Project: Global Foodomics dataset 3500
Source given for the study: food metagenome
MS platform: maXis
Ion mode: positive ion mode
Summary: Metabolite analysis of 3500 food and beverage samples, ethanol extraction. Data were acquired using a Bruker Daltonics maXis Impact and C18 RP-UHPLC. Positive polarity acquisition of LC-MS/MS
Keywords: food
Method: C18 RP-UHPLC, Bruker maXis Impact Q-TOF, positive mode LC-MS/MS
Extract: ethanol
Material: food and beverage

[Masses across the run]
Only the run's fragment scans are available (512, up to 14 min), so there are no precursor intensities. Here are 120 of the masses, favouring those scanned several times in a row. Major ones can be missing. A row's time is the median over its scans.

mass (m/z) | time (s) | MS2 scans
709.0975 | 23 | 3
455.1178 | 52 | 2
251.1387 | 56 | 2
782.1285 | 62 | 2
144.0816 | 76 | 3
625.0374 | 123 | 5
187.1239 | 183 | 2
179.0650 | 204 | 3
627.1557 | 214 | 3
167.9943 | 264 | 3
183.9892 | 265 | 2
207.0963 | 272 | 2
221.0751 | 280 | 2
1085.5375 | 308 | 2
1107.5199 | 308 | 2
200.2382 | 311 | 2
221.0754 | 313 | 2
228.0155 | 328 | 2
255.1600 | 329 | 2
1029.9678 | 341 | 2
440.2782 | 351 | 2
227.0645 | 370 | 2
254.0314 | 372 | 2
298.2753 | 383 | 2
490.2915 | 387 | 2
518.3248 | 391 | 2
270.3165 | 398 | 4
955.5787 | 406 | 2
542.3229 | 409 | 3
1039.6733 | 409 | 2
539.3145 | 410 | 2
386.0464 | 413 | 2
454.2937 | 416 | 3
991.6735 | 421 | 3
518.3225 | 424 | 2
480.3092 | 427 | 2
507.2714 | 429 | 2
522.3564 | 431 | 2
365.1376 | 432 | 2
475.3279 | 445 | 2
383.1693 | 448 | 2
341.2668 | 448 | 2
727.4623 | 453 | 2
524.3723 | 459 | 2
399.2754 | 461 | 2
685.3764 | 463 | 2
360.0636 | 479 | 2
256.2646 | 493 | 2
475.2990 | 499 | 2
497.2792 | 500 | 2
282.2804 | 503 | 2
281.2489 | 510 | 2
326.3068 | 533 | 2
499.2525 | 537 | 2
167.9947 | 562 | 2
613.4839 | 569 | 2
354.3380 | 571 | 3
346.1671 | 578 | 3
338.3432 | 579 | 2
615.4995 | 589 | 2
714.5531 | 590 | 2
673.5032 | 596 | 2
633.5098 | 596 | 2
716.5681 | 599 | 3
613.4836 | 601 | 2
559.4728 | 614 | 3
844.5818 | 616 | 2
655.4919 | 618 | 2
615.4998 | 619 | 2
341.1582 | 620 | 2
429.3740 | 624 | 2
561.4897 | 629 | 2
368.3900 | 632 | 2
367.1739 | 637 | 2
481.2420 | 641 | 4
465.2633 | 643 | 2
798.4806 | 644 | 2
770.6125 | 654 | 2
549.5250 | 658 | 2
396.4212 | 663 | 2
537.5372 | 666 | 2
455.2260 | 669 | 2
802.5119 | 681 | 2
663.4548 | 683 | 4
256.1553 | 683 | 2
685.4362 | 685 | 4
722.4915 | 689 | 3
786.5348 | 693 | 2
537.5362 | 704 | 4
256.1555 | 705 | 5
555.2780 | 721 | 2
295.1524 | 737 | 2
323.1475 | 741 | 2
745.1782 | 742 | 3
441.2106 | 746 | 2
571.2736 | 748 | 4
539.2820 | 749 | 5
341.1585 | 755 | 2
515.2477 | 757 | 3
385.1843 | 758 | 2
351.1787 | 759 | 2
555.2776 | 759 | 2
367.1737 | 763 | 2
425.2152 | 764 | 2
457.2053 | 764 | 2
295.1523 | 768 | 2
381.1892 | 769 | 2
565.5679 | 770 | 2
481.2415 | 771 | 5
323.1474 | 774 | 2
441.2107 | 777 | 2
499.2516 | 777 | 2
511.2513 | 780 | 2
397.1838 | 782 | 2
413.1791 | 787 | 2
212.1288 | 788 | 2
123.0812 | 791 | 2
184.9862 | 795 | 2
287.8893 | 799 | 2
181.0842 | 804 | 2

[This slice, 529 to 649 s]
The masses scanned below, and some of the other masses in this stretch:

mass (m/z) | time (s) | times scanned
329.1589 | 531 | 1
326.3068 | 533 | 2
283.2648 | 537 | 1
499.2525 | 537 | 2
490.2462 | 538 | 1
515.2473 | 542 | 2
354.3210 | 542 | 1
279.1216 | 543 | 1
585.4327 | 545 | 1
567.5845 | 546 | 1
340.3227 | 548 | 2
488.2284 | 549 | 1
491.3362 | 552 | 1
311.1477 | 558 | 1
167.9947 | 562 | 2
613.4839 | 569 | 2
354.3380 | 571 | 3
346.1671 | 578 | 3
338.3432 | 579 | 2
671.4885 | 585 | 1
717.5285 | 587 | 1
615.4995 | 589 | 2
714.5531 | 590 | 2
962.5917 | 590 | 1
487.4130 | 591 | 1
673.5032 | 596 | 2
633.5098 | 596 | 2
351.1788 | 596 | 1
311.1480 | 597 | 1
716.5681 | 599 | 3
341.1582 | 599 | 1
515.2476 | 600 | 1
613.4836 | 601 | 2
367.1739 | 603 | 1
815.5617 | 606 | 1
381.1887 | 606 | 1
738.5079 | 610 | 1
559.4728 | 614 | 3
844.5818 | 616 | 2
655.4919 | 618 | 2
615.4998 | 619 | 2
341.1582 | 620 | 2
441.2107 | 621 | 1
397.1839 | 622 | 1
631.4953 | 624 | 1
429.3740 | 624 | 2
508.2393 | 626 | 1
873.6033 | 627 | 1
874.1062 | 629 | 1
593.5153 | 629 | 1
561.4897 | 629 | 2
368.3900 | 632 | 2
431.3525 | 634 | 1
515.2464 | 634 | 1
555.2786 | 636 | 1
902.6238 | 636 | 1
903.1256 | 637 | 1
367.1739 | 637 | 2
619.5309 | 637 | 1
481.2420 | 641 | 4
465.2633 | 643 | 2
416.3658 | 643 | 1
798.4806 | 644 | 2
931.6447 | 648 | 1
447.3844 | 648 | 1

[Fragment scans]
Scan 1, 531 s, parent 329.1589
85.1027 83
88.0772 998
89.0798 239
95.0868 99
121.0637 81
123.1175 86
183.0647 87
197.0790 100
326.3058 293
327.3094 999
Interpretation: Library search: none. No confident formula. Small ions: 123.1175 C9H15+, 95.0868 C7H11+, 88.0772 C4H10NO+, 85.1027 C6H13+.

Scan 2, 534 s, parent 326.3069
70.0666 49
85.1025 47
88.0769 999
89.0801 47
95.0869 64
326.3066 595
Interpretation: The ion is C20H40NO2+. (p = 1.00).
Peaks: 70.0666 C4H8N+; 85.1025 C6H13+; 88.0769 C4H10NO+; 95.0869 C7H11+; 326.3066 C20H40NO2+ (precursor)

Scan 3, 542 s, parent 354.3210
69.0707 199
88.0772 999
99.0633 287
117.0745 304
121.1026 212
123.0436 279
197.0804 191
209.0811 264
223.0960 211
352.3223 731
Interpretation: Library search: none. No confident formula. Small ions: 121.1026 C9H13+, 88.0772 C4H10NO+, 69.0707 C5H9+.

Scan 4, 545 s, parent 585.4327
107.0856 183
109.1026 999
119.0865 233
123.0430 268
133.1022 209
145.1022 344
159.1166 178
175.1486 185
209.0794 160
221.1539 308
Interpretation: Ion C40H57O3+, likely [M+H]+ of C40H56O3; structure open. (p = 0.79).
Ranked candidates for C40H56O3 [M+H]+: 0.24 Antheraxanthin, CC(C=CC=C(C)C=CC1=C(C)CC(O)CC1(C)C)=CC=CC=C(C)C=CC=C(C)C=CC12OC1(C)CC(O)CC2(C)C; 0.21 capsanthin, CC(C=CC=C(C)C=CC(=O)C1(C)CC(O)CC1(C)C)=CC=CC=C(C)C=CC=C(C)C=CC1=C(C)CC(O)CC1(C)C; 0.04 CC(=O)CCCC(C)(C)C(=O)C=CC(C)=CC=CC(C)=CC=CC=C(C)C=CC=C(C)C=CC12OC1(C)CCCC2(C)C; 0.51 none of these
Peaks: 107.0856 C8H11+; 109.1026 C8H13+; 119.0865 C9H11+; 133.1022 C10H13+; 145.1022 C11H13+; 175.1486 C13H19+; 221.1539 C14H21O2+

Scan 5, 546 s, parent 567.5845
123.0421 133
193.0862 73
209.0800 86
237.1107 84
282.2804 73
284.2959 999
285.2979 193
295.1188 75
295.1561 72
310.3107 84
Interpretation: Possibly a dimer of the ion at 284.2959. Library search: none. Tentative formulas, best first: C36H75N2O2+ 0.27.

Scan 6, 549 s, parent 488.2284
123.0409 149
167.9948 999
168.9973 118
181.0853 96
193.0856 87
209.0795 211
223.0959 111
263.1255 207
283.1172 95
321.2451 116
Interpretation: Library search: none. No confident formula.

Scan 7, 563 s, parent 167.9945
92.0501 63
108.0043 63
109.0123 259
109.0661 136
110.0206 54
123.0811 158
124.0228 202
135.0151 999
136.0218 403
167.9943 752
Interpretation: Neutral formula C7H5NS2 ([M+H]+); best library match 2-Mercaptobenzothiazole, SMILES S=c1[nH]c2ccccc2s1.
Peaks: 92.0501 C6H6N+ loss of CS2; 109.0123 C6H5S+ loss of CHNS; 124.0228 C6H6NS+ loss of CS; 135.0151 C7H5NS+•; 136.0218 C7H6NS+ loss of S; 167.9943 C7H6NS2+ (precursor)

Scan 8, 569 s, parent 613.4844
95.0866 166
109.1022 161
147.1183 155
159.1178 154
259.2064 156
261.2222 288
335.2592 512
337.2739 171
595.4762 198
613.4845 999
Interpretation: Ion C39H65O5+, likely [M+H]+ of C39H64O5; structure open. (p = 0.96). Likely class: Glycerolipids.
Peaks: 95.0866 C7H11+; 109.1022 C8H13+; 147.1183 C11H15+; 159.1178 C12H15+; 259.2064 C18H27O+; 261.2222 C18H29O+; 335.2592 C21H35O3+; 337.2739 C21H37O3+; 595.4762 C39H63O4+ loss of H2O; 613.4845 C39H65O5+ (precursor)

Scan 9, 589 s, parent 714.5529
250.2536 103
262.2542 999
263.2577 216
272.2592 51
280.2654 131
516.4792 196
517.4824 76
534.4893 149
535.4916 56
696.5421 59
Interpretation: Tentatively the lipid HexCer 34:2;O3 (C40H75NO9, [M+H]+). (p = 0.53).
Peaks: 250.2536 C17H32N+; 262.2542 C18H32N+; 272.2592 C16H34NO2+; 280.2654 C18H34NO+; 516.4792 C34H62NO2+; 534.4893 C34H64NO3+; 696.5421 C40H74NO8+ loss of H2O

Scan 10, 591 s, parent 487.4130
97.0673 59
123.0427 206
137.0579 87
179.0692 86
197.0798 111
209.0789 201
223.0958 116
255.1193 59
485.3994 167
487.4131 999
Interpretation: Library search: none. No confident formula.

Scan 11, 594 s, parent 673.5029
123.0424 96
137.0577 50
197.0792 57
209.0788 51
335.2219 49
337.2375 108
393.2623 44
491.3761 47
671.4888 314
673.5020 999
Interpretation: Tentative composition C39H70NaO7+. (p = 0.69).
Peaks: 393.2623 C21H38NaO5+; 673.5020 C39H70NaO7+ (precursor)

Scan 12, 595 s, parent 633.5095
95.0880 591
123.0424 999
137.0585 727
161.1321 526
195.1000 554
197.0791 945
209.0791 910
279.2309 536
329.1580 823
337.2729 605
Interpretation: The ion is C39H69O6+. This scan alone may not settle the call.

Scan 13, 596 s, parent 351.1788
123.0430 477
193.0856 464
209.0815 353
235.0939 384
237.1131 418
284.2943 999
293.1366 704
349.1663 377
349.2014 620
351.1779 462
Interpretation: Tentative composition C17H28NaO6+. The call may need more than this one scan. (p = 0.72).
Peaks: 193.0856 C9H14NaO3+; 293.1366 C14H22NaO5+ loss of C3H6O; 351.1779 C17H28NaO6+ (precursor)

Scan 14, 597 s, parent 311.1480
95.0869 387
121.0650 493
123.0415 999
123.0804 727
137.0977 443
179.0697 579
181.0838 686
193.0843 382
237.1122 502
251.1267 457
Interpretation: Tentative composition C14H24NaO6+. This scan alone may not settle the call. (p = 0.75).
Peaks: 95.0869 C7H11+; 121.0650 C8H9O+; 137.0977 C9H13O+; 179.0697 C8H12NaO3+; 181.0838 C8H14NaO3+; 193.0843 C9H14NaO3+; 251.1267 C12H20NaO4+ loss of C2H4O2

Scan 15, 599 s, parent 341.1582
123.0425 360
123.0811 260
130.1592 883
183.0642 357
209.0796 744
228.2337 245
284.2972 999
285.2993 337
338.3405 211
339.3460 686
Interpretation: Tentative composition C15H26NaO7+. This ion alone may not settle the call.

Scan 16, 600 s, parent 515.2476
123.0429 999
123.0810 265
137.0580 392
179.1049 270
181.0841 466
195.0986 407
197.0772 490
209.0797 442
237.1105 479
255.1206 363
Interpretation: Tentative composition C21H35N6O9+. The call may need more than this one scan. (p = 0.74).
Peaks: 195.0986 C6H15N2O5+

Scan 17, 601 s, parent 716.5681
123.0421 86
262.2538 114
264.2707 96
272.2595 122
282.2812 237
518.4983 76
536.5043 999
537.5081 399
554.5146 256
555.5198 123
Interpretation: Ion C40H78NO9+, likely [M+H]+ of C40H77NO9; structure open. (p = 0.96). Likely class: Sphingolipids.
Peaks: 262.2538 C18H32N+; 264.2707 C18H34N+; 272.2595 C16H34NO2+; 282.2812 C18H36NO+; 518.4983 C34H64NO2+; 536.5043 C34H66NO3+; 554.5146 C34H68NO4+

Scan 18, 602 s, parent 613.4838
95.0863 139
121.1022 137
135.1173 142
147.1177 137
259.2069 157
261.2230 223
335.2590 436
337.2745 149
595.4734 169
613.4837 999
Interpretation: Ion C39H65O5+, likely [M+H]+ of C39H64O5; structure open. (p = 0.96).
Peaks: 95.0863 C7H11+; 121.1022 C9H13+; 135.1173 C10H15+; 147.1177 C11H15+; 259.2069 C18H27O+; 261.2230 C18H29O+; 335.2590 C21H35O3+; 337.2745 C21H37O3+; 595.4734 C39H63O4+ loss of H2O; 613.4837 C39H65O5+ (precursor)

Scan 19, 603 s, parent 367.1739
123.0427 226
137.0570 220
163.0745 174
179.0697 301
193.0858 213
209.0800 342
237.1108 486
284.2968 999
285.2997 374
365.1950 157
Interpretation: Tentative composition C17H28NaO7+. The call may need more than this one scan. (p = 0.68).
Peaks: 163.0745 C8H12NaO2+; 179.0697 C8H12NaO3+

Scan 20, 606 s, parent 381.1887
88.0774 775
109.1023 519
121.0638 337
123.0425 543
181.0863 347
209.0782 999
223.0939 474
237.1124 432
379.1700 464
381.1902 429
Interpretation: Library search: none. No confident formula. Small ions: 109.1023 C8H13+, 88.0774 C4H10NO+.

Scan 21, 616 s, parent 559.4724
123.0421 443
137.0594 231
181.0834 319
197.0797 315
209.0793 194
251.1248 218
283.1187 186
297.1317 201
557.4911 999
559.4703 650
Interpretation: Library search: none. No confident formula.

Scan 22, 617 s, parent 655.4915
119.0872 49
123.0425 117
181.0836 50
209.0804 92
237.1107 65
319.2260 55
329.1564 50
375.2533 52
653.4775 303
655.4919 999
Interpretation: Tentative composition C39H68NaO6+. This scan alone may not settle the call. (p = 0.68).
Peaks: 119.0872 C9H11+; 181.0836 C8H14NaO3+; 319.2260 C18H32NaO3+; 655.4919 C39H68NaO6+ (precursor)

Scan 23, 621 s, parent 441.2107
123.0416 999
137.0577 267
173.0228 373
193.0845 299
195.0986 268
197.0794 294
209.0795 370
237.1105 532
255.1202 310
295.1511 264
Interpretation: Tentative composition C20H34NaO9+. This scan alone may not settle the call. (p = 0.71).
Peaks: 193.0845 C9H14NaO3+; 255.1202 C11H20NaO5+

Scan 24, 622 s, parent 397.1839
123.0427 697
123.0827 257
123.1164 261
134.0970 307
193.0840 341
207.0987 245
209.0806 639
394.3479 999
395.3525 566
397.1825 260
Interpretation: Ion C18H30NaO8+, likely [M+Na]+ of C18H30O8; structure open. This scan alone may not settle the call. (p = 0.81).
Peaks: 193.0840 C9H14NaO3+; 397.1825 C18H30NaO8+ (precursor)

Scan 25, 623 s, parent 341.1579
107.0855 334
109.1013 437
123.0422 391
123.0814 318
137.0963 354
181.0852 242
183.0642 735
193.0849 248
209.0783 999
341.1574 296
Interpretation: Tentative composition C15H26NaO7+. The call may need more than this one scan. (p = 0.69).
Peaks: 107.0855 C8H11+; 109.1013 C8H13+; 137.0963 C9H13O+; 181.0852 C8H14NaO3+; 183.0642 C7H12NaO4+; 193.0849 C9H14NaO3+; 341.1574 C15H26NaO7+ (precursor)

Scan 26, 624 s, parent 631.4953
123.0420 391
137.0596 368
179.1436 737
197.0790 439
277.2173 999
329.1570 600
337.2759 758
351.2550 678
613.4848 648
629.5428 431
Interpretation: The ion is C39H67O6+. This scan alone may not settle the call.

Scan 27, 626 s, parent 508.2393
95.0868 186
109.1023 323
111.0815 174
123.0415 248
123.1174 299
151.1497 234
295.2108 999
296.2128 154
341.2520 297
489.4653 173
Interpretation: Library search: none. No confident formula. Small ions: 151.1497 C11H19+, 123.1174 C9H15+, 109.1023 C8H13+, 95.0868 C7H11+.

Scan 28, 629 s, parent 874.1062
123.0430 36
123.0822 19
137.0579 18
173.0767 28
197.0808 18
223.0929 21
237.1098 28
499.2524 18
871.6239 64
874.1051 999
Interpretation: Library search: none. No confident formula.

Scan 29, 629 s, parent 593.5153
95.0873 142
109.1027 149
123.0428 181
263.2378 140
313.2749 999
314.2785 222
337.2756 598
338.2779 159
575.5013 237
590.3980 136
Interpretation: The ion is C37H69O5+. (p = 1.00). Likely class: Glycerolipids.
Peaks: 95.0873 C7H11+; 109.1027 C8H13+; 263.2378 C18H31O+; 313.2749 C19H37O3+; 337.2756 C21H37O3+

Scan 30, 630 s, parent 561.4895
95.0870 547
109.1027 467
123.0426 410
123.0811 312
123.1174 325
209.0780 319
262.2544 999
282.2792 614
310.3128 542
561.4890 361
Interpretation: Tentative composition C36H65O4+.

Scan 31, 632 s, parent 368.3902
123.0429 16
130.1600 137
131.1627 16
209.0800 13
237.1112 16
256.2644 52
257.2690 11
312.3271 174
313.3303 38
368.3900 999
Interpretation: Ion C24H50NO+, likely [M+H]+ of C24H49NO; structure open. (p = 0.97). Likely class: Fatty Acyls.
Ranked candidates for C24H49NO [M+H]+: 0.29 N,N-dibutylhexadecanamide, CCCCCCCCCCCCCCCC(=O)N(CCCC)CCCC; 0.10 CCCCCCCCCCCCCCCC(=O)N(CC(C)C)CC(C)C (in silico); 0.61 none of these
Peaks: 130.1600 C8H20N+; 256.2644 C16H34NO+; 312.3271 C20H42NO+ loss of C4H8; 368.3900 C24H50NO+ (precursor)

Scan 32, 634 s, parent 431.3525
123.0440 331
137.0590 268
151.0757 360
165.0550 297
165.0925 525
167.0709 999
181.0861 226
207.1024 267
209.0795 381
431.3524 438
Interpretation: Tentative composition C28H47O3+. (p = 0.80).
Peaks: 151.0757 C9H11O2+; 165.0550 C9H9O3+; 165.0925 C10H13O2+; 167.0709 C9H11O3+; 181.0861 C10H13O3+; 207.1024 C12H15O3+; 431.3524 C28H47O3+ (precursor)

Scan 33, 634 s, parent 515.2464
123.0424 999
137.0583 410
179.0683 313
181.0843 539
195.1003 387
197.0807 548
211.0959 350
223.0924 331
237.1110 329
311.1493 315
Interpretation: Tentative composition C23H40NaO11+. This scan alone may not settle the call. (p = 0.56).
Peaks: 179.0683 C8H12NaO3+; 181.0843 C8H14NaO3+; 195.1003 C9H16NaO3+; 211.0959 C9H16NaO4+

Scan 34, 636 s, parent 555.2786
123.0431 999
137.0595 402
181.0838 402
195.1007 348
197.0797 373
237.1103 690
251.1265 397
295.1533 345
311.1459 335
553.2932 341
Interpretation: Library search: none. No confident formula.

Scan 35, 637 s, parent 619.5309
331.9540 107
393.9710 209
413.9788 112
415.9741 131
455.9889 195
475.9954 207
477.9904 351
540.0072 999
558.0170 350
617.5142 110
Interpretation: Tentative composition C39H71O5+. Some main peaks are unassigned, so the spectrum may be mixed.

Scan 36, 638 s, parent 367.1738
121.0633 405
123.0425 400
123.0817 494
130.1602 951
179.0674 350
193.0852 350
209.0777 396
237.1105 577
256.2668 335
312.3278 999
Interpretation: Tentative composition C17H28NaO7+. (p = 0.50).
Peaks: 121.0633 C6H10NaO+; 193.0852 C9H14NaO3+

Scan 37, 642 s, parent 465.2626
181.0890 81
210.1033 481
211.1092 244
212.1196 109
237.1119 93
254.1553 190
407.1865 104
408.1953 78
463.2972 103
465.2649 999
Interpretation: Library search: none. No confident formula.

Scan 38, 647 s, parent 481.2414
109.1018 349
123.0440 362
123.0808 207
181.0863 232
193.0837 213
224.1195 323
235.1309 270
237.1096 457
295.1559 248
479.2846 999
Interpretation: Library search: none. No confident formula. Small ions: 109.1018 C8H13+.

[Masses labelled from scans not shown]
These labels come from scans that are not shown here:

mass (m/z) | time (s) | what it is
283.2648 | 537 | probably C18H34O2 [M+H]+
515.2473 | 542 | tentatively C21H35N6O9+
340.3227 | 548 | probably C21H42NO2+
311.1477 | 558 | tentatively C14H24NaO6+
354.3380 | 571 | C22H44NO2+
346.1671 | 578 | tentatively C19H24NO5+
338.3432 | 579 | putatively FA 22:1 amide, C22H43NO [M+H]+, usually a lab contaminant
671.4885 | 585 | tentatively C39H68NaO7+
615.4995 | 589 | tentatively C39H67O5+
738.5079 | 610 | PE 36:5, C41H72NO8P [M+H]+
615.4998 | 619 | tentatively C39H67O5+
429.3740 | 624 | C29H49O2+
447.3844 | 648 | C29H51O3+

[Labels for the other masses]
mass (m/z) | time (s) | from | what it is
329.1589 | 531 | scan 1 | unknown
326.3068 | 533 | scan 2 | C20H40NO2+
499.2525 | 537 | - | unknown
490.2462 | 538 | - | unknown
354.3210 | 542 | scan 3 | unknown
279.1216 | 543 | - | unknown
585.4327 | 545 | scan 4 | probably C40H56O3 [M+H]+
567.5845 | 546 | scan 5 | unknown
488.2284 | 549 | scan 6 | unknown
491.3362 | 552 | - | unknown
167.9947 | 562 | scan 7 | putatively 2-Mercaptobenzothiazole, C7H5NS2 [M+H]+, usually a lab contaminant
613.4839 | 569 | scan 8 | probably C39H64O5 [M+H]+
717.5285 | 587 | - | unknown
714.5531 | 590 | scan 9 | tentatively HexCer 34:2;O3, C40H75NO9 [M+H]+
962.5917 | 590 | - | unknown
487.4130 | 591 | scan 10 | unknown
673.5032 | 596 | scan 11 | tentatively C39H70NaO7+
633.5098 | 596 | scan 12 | probably C39H69O6+
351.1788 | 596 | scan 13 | tentatively C17H28NaO6+
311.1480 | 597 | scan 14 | tentatively C14H24NaO6+
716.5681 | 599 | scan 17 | probably C40H77NO9 [M+H]+
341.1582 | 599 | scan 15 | tentatively C15H26NaO7+
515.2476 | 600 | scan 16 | tentatively C21H35N6O9+
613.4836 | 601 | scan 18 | probably C39H64O5 [M+H]+
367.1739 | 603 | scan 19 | tentatively C17H28NaO7+
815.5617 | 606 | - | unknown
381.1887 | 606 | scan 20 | unknown
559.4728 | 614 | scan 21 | unknown
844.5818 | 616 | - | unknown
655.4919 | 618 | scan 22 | tentatively C39H68NaO6+
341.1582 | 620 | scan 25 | tentatively C15H26NaO7+
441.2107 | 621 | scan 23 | tentatively C20H34NaO9+
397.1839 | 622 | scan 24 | probably C18H30O8 [M+Na]+
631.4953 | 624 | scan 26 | probably C39H67O6+
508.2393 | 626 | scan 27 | unknown
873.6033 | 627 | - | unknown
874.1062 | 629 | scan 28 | unknown
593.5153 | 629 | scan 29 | C37H69O5+
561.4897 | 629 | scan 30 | tentatively C36H65O4+
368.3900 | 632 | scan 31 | probably C24H49NO [M+H]+
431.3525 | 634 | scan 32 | tentatively C28H47O3+
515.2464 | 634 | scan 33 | tentatively C23H40NaO11+
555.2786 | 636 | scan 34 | unknown
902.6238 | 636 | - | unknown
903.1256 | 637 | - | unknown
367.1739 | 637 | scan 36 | tentatively C17H28NaO7+
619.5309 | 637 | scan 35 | tentatively C39H71O5+ (the spectrum may be mixed)
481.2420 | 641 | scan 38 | unknown
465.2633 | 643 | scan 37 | unknown
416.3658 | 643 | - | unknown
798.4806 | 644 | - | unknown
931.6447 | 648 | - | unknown